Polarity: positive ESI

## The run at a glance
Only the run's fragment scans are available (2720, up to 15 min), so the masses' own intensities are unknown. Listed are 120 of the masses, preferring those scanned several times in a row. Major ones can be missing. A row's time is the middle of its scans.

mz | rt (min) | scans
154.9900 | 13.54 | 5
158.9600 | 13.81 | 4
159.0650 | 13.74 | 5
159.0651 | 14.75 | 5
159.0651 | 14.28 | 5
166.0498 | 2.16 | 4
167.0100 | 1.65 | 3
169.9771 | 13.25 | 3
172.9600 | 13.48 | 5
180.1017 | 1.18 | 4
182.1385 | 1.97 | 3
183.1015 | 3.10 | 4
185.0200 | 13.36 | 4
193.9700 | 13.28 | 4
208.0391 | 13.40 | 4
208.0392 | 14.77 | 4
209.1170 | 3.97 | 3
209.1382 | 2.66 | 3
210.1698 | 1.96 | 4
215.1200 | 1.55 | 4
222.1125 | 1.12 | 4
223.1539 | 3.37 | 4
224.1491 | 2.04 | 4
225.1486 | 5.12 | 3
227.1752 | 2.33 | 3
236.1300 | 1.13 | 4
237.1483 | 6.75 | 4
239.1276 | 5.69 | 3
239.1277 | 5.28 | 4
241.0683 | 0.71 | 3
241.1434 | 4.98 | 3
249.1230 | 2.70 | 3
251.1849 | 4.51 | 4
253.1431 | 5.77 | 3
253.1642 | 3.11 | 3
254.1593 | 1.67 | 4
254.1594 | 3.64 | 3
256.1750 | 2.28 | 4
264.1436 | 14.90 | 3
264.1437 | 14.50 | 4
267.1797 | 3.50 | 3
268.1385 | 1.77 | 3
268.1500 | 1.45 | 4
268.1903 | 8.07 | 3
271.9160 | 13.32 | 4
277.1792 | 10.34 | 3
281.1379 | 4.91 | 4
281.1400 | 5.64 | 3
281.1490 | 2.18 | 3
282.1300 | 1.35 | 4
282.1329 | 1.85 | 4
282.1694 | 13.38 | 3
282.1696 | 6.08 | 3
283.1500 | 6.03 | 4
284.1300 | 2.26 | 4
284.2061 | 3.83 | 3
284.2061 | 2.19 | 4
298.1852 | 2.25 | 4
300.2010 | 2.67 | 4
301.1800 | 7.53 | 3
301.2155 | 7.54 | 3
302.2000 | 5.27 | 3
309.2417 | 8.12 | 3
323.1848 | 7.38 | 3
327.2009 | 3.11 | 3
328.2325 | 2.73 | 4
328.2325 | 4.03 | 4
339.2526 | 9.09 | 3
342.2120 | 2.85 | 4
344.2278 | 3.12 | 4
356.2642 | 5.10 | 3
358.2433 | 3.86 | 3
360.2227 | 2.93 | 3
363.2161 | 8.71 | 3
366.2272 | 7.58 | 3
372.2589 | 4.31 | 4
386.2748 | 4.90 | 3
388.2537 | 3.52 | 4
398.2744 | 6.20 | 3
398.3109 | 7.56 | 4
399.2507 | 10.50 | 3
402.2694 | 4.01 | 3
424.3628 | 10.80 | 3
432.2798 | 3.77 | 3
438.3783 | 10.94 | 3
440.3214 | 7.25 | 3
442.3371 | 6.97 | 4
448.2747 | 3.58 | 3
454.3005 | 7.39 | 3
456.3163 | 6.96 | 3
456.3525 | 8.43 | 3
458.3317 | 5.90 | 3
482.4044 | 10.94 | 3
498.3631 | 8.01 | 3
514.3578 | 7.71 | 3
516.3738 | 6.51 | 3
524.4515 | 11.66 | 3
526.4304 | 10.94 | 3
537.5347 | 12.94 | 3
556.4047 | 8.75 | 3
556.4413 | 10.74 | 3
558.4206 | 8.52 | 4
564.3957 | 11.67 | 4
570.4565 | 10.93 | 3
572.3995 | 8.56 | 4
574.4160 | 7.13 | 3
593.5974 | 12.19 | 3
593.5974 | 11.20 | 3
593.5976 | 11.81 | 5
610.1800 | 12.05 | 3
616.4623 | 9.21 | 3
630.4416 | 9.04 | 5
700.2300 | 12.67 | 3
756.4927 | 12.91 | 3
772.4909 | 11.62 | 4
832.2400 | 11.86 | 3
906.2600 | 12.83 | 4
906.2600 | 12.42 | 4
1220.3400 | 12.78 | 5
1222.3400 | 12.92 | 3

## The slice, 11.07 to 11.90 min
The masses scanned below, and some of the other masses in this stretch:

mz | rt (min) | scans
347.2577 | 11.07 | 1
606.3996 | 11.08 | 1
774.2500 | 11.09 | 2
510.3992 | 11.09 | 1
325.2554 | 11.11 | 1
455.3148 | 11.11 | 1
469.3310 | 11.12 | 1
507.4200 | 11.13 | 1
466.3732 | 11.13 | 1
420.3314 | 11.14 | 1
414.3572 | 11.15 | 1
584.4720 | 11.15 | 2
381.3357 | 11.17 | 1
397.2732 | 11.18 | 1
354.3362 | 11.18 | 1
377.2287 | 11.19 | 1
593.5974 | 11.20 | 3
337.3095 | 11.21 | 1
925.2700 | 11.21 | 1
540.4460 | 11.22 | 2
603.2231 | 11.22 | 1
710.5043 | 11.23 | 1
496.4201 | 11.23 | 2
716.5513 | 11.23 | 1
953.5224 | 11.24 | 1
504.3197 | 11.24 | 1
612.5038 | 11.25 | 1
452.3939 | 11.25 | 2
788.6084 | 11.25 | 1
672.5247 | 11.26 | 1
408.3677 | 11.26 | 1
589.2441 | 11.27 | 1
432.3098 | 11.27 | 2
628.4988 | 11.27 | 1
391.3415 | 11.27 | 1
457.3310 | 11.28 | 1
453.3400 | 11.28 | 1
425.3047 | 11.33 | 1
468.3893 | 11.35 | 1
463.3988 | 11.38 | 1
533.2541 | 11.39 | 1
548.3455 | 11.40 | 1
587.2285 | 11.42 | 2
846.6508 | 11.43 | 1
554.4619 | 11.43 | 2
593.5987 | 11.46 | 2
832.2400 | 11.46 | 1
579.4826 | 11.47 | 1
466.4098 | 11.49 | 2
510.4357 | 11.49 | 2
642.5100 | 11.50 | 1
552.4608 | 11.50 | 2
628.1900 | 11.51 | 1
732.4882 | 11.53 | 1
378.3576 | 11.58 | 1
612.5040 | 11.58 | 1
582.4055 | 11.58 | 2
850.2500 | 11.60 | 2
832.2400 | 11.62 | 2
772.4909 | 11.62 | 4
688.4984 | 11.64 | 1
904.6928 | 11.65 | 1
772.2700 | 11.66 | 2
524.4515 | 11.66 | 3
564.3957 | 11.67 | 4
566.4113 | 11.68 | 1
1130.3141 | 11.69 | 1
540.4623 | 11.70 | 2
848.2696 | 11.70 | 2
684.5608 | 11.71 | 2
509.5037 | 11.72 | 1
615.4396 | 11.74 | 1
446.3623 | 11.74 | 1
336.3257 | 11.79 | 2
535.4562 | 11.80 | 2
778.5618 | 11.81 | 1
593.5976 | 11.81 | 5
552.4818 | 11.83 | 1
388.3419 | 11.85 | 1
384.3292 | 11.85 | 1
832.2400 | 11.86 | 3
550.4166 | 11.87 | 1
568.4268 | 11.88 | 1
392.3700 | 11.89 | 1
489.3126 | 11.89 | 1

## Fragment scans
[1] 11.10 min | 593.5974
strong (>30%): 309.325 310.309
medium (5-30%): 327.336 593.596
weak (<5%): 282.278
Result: Likely CCCCCCCCCCCCCCCCCC(=O)NCCNC(=O)CCCCCCCCCCCCCCCCC or a close isomer (C38H76N2O2, [M+H]+). Likely class: Fatty Acyls.
Peak assignments:
593.596 = precursor
327.336 = C20H43N2O+
310.309 = C20H40NO+
309.325 = C20H41N2+

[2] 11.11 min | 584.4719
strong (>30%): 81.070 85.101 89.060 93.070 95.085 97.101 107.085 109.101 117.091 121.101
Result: Likely formula C30H62O9 ([M+NH4]+, ion C30H66NO9+). Likely class: Organooxygen compounds.
Peak assignments:
117.091 = C6H13O2+
109.101 = C8H13+
107.085 = C8H11+
97.101 = C7H13+
95.085 = C7H11+
93.070 = C7H9+
89.060 = C4H9O2+
85.101 = C6H13+
81.070 = C6H9+

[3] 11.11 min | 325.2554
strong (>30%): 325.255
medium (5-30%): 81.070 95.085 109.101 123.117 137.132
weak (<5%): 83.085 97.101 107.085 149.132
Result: Tentative composition C20H37OS+.
Peak assignments:
325.255 = precursor
149.132 = C11H17+
137.132 = C10H17+
123.117 = C9H15+
109.101 = C8H13+
107.085 = C8H11+
97.101 = C7H13+
95.085 = C7H11+
83.085 = C6H11+
81.070 = C6H9+

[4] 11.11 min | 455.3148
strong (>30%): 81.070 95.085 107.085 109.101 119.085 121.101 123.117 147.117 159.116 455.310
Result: Likely formula C27H44O4 ([M+Na]+, ion C27H44NaO4+).
Possible structures for C27H44O4 [M+Na]+ (probability):
Calcitetrol, C=C1C(=CC=C2CCCC3(C)C2CCC3C(C)CCC(O)C(C)(C)O)CC(O)CC1O: 0.47
not listed: 0.53
Peak assignments:
455.310 = precursor
147.117 = C11H15+
123.117 = C9H15+
119.085 = C9H11+
109.101 = C8H13+
107.085 = C8H11+
95.085 = C7H11+
81.070 = C6H9+

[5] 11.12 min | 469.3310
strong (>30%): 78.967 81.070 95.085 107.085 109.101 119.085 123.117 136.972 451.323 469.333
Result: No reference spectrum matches. No confident formula. By mass alone: 123.117 C9H15+, 119.085 C9H11+, 109.101 C8H13+, 107.085 C8H11+, 95.085 C7H11+, 81.070 C6H9+.

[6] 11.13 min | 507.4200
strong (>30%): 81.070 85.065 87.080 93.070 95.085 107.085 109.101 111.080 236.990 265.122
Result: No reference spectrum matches. No confident formula. By mass alone: 111.080 C7H11O+, 109.101 C8H13+, 107.085 C8H11+, 95.085 C7H11+, 93.070 C7H9+, 87.080 C5H11O+, 85.065 C5H9O+, 81.070 C6H9+.

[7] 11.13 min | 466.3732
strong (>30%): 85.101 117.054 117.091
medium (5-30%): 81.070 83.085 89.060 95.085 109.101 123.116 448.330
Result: Likely formula C24H48O7 ([M+NH4]+, ion C24H52NO7+). Likely class: Carboxylic acids and derivatives. This scan alone may not settle the call.
Possible structures for C24H48O7 [M+NH4]+ (probability):
CCCCCCCCCCCCOCCOCCOCCOCCOCCOC(C)=O: 0.29
CCCCCCCCCCCCCCOCCOCCOCCOCCOCC(=O)O: 0.10
not listed: 0.61
Peak assignments:
123.116 = C9H15+
117.091 = C6H13O2+
117.054 = C5H9O3+
109.101 = C8H13+
95.085 = C7H11+
85.101 = C6H13+
83.085 = C6H11+
81.070 = C6H9+

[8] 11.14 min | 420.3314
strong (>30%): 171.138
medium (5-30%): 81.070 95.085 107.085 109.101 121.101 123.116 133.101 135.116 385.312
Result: Tentative composition C22H46NO6+.
Peak assignments:
171.138 = C10H19O2+
135.116 = C10H15+
123.116 = C9H15+
109.101 = C8H13+
107.085 = C8H11+
95.085 = C7H11+
81.070 = C6H9+

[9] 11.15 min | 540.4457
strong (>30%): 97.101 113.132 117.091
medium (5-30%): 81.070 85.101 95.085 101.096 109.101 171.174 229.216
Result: Tentative composition C28H62NO8+. This scan alone may not settle the call.
Possible structures for C28H58O8 [M+NH4]+ (probability):
CCCCCCCCCCCCCCOCCOCCOCCOCCOCCOCCOCCO: 0.24
not listed: 0.76
Peak assignments:
229.216 = C14H29O2+
171.174 = C11H23O+
117.091 = C6H13O2+
113.132 = C8H17+
109.101 = C8H13+
101.096 = C6H13O+
97.101 = C7H13+
95.085 = C7H11+
85.101 = C6H13+
81.070 = C6H9+

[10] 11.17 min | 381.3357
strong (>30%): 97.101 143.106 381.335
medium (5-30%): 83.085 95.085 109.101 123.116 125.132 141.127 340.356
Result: Tentative composition C24H45O3+.
Peak assignments:
381.335 = precursor
143.106 = C8H15O2+
141.127 = C9H17O+
125.132 = C9H17+
123.116 = C9H15+
109.101 = C8H13+
97.101 = C7H13+
95.085 = C7H11+
83.085 = C6H11+

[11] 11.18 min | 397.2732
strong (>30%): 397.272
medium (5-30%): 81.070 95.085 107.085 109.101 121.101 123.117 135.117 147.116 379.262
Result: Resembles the [M+H-H2O]+ spectrum of enoxolone (CC1(C(=O)O)CCC2(C)CCC3(C)C(=CC(=O)C4C5(C)CCC(O)C(C)(C)C5CCC43C)C2C1, m/z 453.3363); the precursor differs by -C4H8. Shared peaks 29, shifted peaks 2. Ion formula C26H37O3+. The link is tentative.
Peak assignments:
397.272 = precursor
379.262 = C26H35O2+ (loss of H2O)
147.116 = C11H15+
135.117 = C10H15+
123.117 = C9H15+
109.101 = C8H13+
107.085 = C8H11+
95.085 = C7H11+
81.070 = C6H9+

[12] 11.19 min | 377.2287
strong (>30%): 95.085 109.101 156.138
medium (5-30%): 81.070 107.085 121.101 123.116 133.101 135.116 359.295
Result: Tentative composition C20H34NaO5+. This ion alone may not settle the call.
Peak assignments:
135.116 = C10H15+
123.116 = C9H15+
109.101 = C8H13+
107.085 = C8H11+
95.085 = C7H11+
81.070 = C6H9+

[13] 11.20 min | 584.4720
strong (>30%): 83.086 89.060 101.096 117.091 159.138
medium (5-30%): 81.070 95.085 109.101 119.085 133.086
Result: Ion formula C30H66NO9+; adduct and structure open.
Peak assignments:
159.138 = C9H19O2+
119.085 = C9H11+
117.091 = C6H13O2+
109.101 = C8H13+
101.096 = C6H13O+
95.085 = C7H11+
89.060 = C4H9O2+
83.086 = C6H11+
81.070 = C6H9+

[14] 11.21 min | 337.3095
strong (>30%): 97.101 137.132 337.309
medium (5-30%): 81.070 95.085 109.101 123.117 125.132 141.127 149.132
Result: Ion formula C22H41O2+; adduct and structure open.
Peak assignments:
337.309 = precursor
149.132 = C11H17+
141.127 = C9H17O+
137.132 = C10H17+
125.132 = C9H17+
123.117 = C9H15+
109.101 = C8H13+
97.101 = C7H13+
95.085 = C7H11+
81.070 = C6H9+

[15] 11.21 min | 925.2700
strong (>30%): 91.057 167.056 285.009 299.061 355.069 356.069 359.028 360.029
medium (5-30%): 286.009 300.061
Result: Likely siloxane background ion.

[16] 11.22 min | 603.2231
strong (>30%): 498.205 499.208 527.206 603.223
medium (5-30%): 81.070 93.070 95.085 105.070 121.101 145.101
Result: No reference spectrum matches. Formula candidates: C35H31N4O6+, score 0.12. By mass alone: 105.070 C8H9+, 95.085 C7H11+, 93.070 C7H9+, 81.070 C6H9+.

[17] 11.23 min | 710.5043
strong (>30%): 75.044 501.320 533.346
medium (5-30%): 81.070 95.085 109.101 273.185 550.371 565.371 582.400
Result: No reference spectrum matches. No confident formula. By mass alone: 109.101 C8H13+, 95.085 C7H11+, 81.070 C6H9+, 75.044 C3H7O2+.

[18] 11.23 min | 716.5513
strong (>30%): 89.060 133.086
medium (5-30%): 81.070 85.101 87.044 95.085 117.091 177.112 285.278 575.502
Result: Tentatively CCCCCCCCCCCCCCOCCOCCOCCOCCOCCOCCOCCOCCOCCOCCOCCO or a related isomer (C36H74O12, [M+NH4]+).
Peak assignments:
285.278 = C18H37O2+
177.112 = C8H17O4+
117.091 = C6H13O2+
95.085 = C7H11+
89.060 = C4H9O2+
87.044 = C4H7O2+
85.101 = C6H13+
81.070 = C6H9+

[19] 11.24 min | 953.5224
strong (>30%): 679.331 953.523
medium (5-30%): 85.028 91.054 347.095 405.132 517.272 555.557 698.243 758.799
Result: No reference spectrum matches. No confident formula. By mass alone: 91.054 C7H7+, 85.028 C4H5O2+.

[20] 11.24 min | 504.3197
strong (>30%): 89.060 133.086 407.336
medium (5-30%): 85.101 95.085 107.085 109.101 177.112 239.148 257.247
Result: Likely C12-alkyl-5-ethoxy-sulfate, CCCCCCCCCCCCOCCOCCOCCOCCOCCOS(=O)(=O)O or a close isomer (C22H46O9S, [M+NH4]+).
Peak assignments:
407.336 = C22H47O6+ (loss of H3NO3S)
257.247 = C16H33O2+
239.148 = C10H23O6+
177.112 = C8H17O4+
109.101 = C8H13+
107.085 = C8H11+
95.085 = C7H11+
89.060 = C4H9O2+
85.101 = C6H13+

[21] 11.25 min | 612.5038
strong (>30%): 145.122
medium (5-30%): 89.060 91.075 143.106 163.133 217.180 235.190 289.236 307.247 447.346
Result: Likely formula C32H66O9 ([M+NH4]+, ion C32H70NO9+).
Possible structures for C32H66O9 [M+NH4]+ (probability):
CCC(O)COC(CC)COC(CC)COC(CC)COC(CC)COC(CC)COC(CC)COC(CC)CO: 0.14
OCCCCOCCCCOCCCCOCCCCOCCCCOCCCCOCCCCOCCCCO: 0.13
not listed: 0.73
Peak assignments:
307.247 = C16H35O5+
289.236 = C16H33O4+
235.190 = C12H27O4+
217.180 = C12H25O3+
163.133 = C8H19O3+
145.122 = C8H17O2+
143.106 = C8H15O2+
91.075 = C4H11O2+

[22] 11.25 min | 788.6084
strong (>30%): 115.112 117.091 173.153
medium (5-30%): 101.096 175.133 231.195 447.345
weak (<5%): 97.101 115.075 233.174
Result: Likely formula C40H82O13 ([M+NH4]+, ion C40H86NO13+). Likely class: Organooxygen compounds.
Possible structures for C40H82O13 [M+NH4]+ (probability):
CCCCOCC(C)OCC(C)OCC(C)OCC(C)OCC(C)OCC(C)OCC(C)OCC(C)OCC(C)OCC(C)OCC(C)OCC(C)O: 0.49
CCCCOC(C)COC(C)COC(C)COC(C)COC(C)COC(C)COC(C)COC(C)COC(C)COC(C)COC(C)COC(C)CO: 0.15
not listed: 0.36
Peak assignments:
233.174 = C12H25O4+
231.195 = C13H27O3+
175.133 = C9H19O3+
173.153 = C10H21O2+
117.091 = C6H13O2+
115.112 = C7H15O+
115.075 = C6H11O2+
101.096 = C6H13O+

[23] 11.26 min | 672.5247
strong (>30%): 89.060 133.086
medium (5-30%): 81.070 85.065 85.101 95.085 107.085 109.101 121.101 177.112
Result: Likely formula C34H70O11 ([M+NH4]+, ion C34H74NO11+).
Possible structures for C34H70O11 [M+NH4]+ (probability):
CCCCCCCCCCCCCCOCCOCCOCCOCCOCCOCCOCCOCCOCCOCCO: 0.20
CCCCCCCCOCCOCCOCCOCCOCCOCCOCCOCCOCCOCCOCCCCCC: 0.03
not listed: 0.77
Peak assignments:
177.112 = C8H17O4+
109.101 = C8H13+
107.085 = C8H11+
95.085 = C7H11+
89.060 = C4H9O2+
85.101 = C6H13+
85.065 = C5H9O+
81.070 = C6H9+

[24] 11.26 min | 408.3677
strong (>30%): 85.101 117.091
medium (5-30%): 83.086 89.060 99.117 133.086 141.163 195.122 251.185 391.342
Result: Likely formula C22H46O5 ([M+NH4]+, ion C22H50NO5+). Likely class: Organooxygen compounds.
Possible structures for C22H46O5 [M+NH4]+ (probability):
CCCCCCCCCCOCC(C)OCC(C)OCC(C)OCC(C)O: 0.25
2-[2-[2-(2-tetradecoxyethoxy)ethoxy]ethoxy]ethanol, CCCCCCCCCCCCCCOCCOCCOCCOCCO: 0.14
1-[2-[2-[2-(2-butoxyethoxy)ethoxy]ethoxy]ethoxy]decane, CCCCCCCCCCOCCOCCOCCOCCOCCCC: 0.10
not listed: 0.51
Peak assignments:
391.342 = C22H47O5+ (loss of NH3)
251.185 = C12H27O5+
195.122 = C8H19O5+
141.163 = C10H21+
117.091 = C6H13O2+
99.117 = C7H15+
85.101 = C6H13+
83.086 = C6H11+

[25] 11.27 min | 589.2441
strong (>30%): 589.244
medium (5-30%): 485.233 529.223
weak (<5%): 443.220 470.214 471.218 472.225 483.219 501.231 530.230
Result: Tentative composition C35H33N4O5+.
Possible structures for C35H32N4O5 [M+H]+ (probability):
C=CC1=C(C)c2cc3[nH]c(c(C=CC(=O)O)c3C)c3c4nc(cc5[nH]c(cc1n2)c(C)c5CC)C(C)=C4C(=O)C3C(=O)OC: 0.27
not listed: 0.73
Peak assignments:
589.244 = precursor
529.223 = C33H29N4O3+ (loss of C2H4O2)
485.233 = C32H29N4O+
472.225 = C33H30NO2+
471.218 = C31H27N4O+

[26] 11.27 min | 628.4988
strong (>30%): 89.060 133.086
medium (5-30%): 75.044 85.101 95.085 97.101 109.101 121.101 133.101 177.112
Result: Likely formula C32H66O10 ([M+NH4]+, ion C32H70NO10+). This scan alone may not settle the call.
Possible structures for C32H66O10 [M+NH4]+ (probability):
CCCCCCCCCCCCCCOCCOCCOCCOCCOCCOCCOCCOCCOCCO: 0.24
not listed: 0.76
Peak assignments:
177.112 = C8H17O4+
109.101 = C8H13+
97.101 = C7H13+
95.085 = C7H11+
89.060 = C4H9O2+
85.101 = C6H13+
75.044 = C3H7O2+

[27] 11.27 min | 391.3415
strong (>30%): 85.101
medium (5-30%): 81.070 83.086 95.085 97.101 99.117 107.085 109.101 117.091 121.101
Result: Appears at about the same time as scan 24, and the two masses fit one molecule, C22H46O5, as [M+NH4]+ there and [M+H]+ here. So this ion is probably C22H47O5+.
Peak assignments:
117.091 = C6H13O2+
109.101 = C8H13+
107.085 = C8H11+
99.117 = C7H15+
97.101 = C7H13+
95.085 = C7H11+
85.101 = C6H13+
83.086 = C6H11+
81.070 = C6H9+

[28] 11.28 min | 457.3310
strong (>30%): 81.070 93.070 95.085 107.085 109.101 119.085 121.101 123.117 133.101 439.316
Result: Ion formula C29H45O4+; adduct and structure open.
Peak assignments:
123.117 = C9H15+
119.085 = C9H11+
109.101 = C8H13+
107.085 = C8H11+
95.085 = C7H11+
93.070 = C7H9+
81.070 = C6H9+

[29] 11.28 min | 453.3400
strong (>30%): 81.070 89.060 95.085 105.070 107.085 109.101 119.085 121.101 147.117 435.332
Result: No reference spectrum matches. Formula candidates: C23H49O8+, score 0.58. Top candidate: [M+H]+ of C23H48O8. Assuming C23H49O8+: assigned ions: 147.117 C11H15+, 119.085 C9H11+, 109.101 C8H13+, 107.085 C8H11+, 105.070 C8H9+, 95.085 C7H11+, 89.060 C4H9O2+, 81.070 C6H9+.

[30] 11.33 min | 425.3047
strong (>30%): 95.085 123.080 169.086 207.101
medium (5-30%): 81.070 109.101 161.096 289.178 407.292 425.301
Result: Ion formula C28H41O3+; adduct and structure open.
Peak assignments:
425.301 = precursor
407.292 = C28H39O2+ (loss of H2O)
289.178 = C18H25O3+
207.101 = C12H15O3+
169.086 = C9H13O3+
161.096 = C11H13O+
123.080 = C8H11O+
109.101 = C8H13+
95.085 = C7H11+
81.070 = C6H9+

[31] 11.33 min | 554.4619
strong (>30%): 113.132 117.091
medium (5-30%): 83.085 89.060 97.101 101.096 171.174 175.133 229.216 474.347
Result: Likely formula C29H60O8 ([M+NH4]+, ion C29H64NO8+).
Possible structures for C29H60O8 [M+NH4]+ (probability):
CCCCCCCCOCC(C)OCC(C)OCC(C)OCC(C)OCC(C)OCC(C)OCC(C)O (in silico): 0.12
not listed: 0.88
Peak assignments:
229.216 = C14H29O2+
175.133 = C9H19O3+
171.174 = C11H23O+
117.091 = C6H13O2+
113.132 = C8H17+
101.096 = C6H13O+
97.101 = C7H13+
83.085 = C6H11+

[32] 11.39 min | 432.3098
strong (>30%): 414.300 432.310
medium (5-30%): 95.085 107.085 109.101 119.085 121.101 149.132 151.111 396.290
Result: Ion formula C26H42NO4+; adduct and structure open.
Peak assignments:
432.310 = precursor
414.300 = C26H40NO3+ (loss of H2O)
396.290 = C26H38NO2+ (loss of 2 H2O)
151.111 = C10H15O+
149.132 = C11H17+
119.085 = C9H11+
109.101 = C8H13+
107.085 = C8H11+
95.085 = C7H11+

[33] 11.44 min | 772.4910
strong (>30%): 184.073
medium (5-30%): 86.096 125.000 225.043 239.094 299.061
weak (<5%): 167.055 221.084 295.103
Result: PC 36:9, C44H70NO8P, [M+H]+; phosphatidylcholine by its class-specific fragments.
Peak assignments:
239.094 = C15H13NO2+•
184.073 = C5H15NO4P+
125.000 = C2H6O4P+
86.096 = C5H12N+

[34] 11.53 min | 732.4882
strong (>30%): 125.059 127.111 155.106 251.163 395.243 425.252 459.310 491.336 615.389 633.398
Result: Likely formula C38H66O12 ([M+NH4]+, ion C38H70NO12+).
Peak assignments:
633.398 = C36H57O9+
615.389 = C36H55O8+
425.252 = C23H37O7+
395.243 = C22H35O6+
251.163 = C15H23O3+
155.106 = C9H15O2+
127.111 = C8H15O+
125.059 = C7H9O2+

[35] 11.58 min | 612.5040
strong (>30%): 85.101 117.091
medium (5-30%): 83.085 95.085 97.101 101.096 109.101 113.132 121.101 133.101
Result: Likely formula C32H66O9 ([M+NH4]+, ion C32H70NO9+). Likely class: Organooxygen compounds.
Possible structures for C32H66O9 [M+NH4]+ (probability):
CCCCCCCCOCC(C)OCC(C)OCC(C)OCC(C)OCC(C)OCC(C)OCC(C)OCC(C)O (in silico): 0.10
not listed: 0.90
Peak assignments:
117.091 = C6H13O2+
113.132 = C8H17+
109.101 = C8H13+
101.096 = C6H13O+
97.101 = C7H13+
95.085 = C7H11+
85.101 = C6H13+
83.085 = C6H11+

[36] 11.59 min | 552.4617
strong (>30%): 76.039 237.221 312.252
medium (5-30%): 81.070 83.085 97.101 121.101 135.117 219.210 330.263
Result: Ion formula C33H62NO5+; adduct and structure open.
Peak assignments:
330.263 = C18H36NO4+
312.252 = C18H34NO3+
237.221 = C16H29O+
219.210 = C16H27+
135.117 = C10H15+
97.101 = C7H13+
83.085 = C6H11+
81.070 = C6H9+
76.039 = C2H6NO2+

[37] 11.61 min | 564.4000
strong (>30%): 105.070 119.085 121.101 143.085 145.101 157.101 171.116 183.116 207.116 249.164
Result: Best formula C29H58NO7P as [M+H]+; not identified further.
Peak assignments:
249.164 = C19H21+
207.116 = C16H15+
183.116 = C14H15+
171.116 = C13H15+
157.101 = C12H13+
143.085 = C11H11+
119.085 = C9H11+
105.070 = C8H9+

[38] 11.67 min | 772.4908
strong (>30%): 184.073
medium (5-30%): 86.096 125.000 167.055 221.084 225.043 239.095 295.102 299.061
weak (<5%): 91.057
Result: PC 36:9, C44H70NO8P, [M+H]+; phosphatidylcholine by its class-specific fragments.
Peak assignments:
239.095 = C15H13NO2+•
184.073 = C5H15NO4P+
125.000 = C2H6O4P+
86.096 = C5H12N+

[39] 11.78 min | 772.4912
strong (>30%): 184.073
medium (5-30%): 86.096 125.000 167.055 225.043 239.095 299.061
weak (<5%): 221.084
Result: [M+H]+ of PC 36:9, C44H70NO8P (rule-based lipid annotation).
Peak assignments:
239.095 = C15H13NO2+•
184.073 = C5H15NO4P+
125.000 = C2H6O4P+
86.096 = C5H12N+

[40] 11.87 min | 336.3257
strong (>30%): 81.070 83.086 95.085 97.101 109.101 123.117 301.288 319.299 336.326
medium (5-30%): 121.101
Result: Ion formula C22H42NO+; adduct and structure open.
Peak assignments:
336.326 = precursor
319.299 = C22H39O+ (loss of NH3)
301.288 = C22H37+ (loss of H2O + NH3)
123.117 = C9H15+
109.101 = C8H13+
97.101 = C7H13+
95.085 = C7H11+
83.086 = C6H11+
81.070 = C6H9+

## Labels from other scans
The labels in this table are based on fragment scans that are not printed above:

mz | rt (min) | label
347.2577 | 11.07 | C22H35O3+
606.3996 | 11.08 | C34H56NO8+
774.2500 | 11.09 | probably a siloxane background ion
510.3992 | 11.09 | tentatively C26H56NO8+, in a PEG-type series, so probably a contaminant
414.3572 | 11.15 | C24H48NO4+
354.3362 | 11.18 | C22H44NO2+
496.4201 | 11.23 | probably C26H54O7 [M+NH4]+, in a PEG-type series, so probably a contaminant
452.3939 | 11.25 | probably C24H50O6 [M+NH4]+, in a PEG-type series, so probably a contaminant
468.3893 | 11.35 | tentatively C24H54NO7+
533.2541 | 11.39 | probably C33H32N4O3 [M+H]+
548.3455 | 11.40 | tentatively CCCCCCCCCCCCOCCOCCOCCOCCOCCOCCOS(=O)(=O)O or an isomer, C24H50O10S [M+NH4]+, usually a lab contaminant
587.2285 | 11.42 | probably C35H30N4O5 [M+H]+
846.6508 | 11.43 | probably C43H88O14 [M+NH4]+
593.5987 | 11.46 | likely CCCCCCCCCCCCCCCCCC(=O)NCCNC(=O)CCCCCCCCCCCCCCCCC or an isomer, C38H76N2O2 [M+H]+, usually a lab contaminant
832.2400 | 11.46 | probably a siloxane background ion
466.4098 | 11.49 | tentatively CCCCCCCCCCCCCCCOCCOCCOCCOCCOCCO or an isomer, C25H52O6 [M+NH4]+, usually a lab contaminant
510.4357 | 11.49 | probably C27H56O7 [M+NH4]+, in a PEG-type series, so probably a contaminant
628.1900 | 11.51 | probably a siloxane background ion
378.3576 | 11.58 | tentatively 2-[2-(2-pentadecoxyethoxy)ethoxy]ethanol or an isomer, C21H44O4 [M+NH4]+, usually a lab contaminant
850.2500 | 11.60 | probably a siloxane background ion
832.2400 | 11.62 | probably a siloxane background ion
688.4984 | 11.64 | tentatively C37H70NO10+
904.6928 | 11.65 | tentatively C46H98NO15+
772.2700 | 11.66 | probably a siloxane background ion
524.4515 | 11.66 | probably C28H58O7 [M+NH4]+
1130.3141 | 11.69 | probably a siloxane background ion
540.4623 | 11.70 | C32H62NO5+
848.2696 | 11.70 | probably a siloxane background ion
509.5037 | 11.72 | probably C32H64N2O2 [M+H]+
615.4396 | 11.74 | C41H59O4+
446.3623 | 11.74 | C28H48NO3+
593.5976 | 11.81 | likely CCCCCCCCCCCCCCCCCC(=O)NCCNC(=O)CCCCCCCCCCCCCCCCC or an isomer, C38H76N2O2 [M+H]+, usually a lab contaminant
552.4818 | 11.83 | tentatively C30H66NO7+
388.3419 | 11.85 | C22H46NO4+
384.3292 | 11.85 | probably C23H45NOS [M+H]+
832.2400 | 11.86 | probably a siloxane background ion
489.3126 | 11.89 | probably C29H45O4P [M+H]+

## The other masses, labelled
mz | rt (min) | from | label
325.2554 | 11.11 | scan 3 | tentatively C20H37OS+
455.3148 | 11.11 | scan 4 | probably C27H44O4 [M+Na]+
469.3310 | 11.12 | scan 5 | unassigned
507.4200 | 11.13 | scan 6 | unassigned
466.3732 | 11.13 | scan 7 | probably C24H48O7 [M+NH4]+, in a PEG-type series, so probably a contaminant
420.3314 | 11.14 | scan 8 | tentatively C22H46NO6+
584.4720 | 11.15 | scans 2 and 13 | probably C30H62O9 [M+NH4]+, in a PEG-type series, so probably a contaminant
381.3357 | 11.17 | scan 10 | tentatively C24H45O3+
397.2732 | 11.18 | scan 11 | C26H37O3+
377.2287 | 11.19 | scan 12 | tentatively C20H34NaO5+
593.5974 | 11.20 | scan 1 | likely CCCCCCCCCCCCCCCCCC(=O)NCCNC(=O)CCCCCCCCCCCCCCCCC or an isomer, C38H76N2O2 [M+H]+, usually a lab contaminant
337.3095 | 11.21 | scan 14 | C22H41O2+
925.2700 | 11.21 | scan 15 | probably a siloxane background ion
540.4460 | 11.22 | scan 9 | tentatively C28H62NO8+, in a PEG-type series, so probably a contaminant
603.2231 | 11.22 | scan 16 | unassigned
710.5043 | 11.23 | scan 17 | unassigned
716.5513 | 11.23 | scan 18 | tentatively CCCCCCCCCCCCCCOCCOCCOCCOCCOCCOCCOCCOCCOCCOCCOCCO or an isomer, C36H74O12 [M+NH4]+, usually a lab contaminant
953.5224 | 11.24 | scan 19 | unassigned
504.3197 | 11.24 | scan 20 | likely C12-alkyl-5-ethoxy-sulfate or an isomer, C22H46O9S [M+NH4]+, usually a lab contaminant
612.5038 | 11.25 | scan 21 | probably C32H66O9 [M+NH4]+
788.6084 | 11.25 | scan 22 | probably C40H82O13 [M+NH4]+
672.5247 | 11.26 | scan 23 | probably C34H70O11 [M+NH4]+, in a PEG-type series, so probably a contaminant
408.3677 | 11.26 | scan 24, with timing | probably [M+NH4]+ of the molecule that gives 391.3415 (C22H46O5)
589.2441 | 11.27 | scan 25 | tentatively C35H33N4O5+
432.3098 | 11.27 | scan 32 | C26H42NO4+
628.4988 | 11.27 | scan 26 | probably C32H66O10 [M+NH4]+, in a PEG-type series, so probably a contaminant
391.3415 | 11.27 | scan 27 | probably C22H46O5 [M+H]+
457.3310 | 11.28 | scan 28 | C29H45O4+
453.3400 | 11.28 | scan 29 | unassigned
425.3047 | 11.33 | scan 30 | C28H41O3+
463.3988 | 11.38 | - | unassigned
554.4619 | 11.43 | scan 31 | probably C29H60O8 [M+NH4]+, in a PEG-type series, so probably a contaminant
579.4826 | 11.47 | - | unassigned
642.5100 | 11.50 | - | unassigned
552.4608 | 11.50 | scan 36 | C33H62NO5+
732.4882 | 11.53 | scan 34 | probably C38H66O12 [M+NH4]+
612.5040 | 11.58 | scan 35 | probably C32H66O9 [M+NH4]+
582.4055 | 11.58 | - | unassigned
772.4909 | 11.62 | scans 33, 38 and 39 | PC 36:9, C44H70NO8P [M+H]+
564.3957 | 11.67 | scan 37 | probably C29H58NO7P [M+H]+
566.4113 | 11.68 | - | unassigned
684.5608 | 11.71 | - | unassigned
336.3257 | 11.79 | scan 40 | C22H42NO+
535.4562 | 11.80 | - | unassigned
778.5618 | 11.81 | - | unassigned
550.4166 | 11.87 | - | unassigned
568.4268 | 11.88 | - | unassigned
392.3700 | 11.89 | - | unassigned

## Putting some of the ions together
- At 11.27 min, 2 masses probably come from one molecule, C22H46O5: 391.3415 [M+H]+ and 408.3677 [M+NH4]+.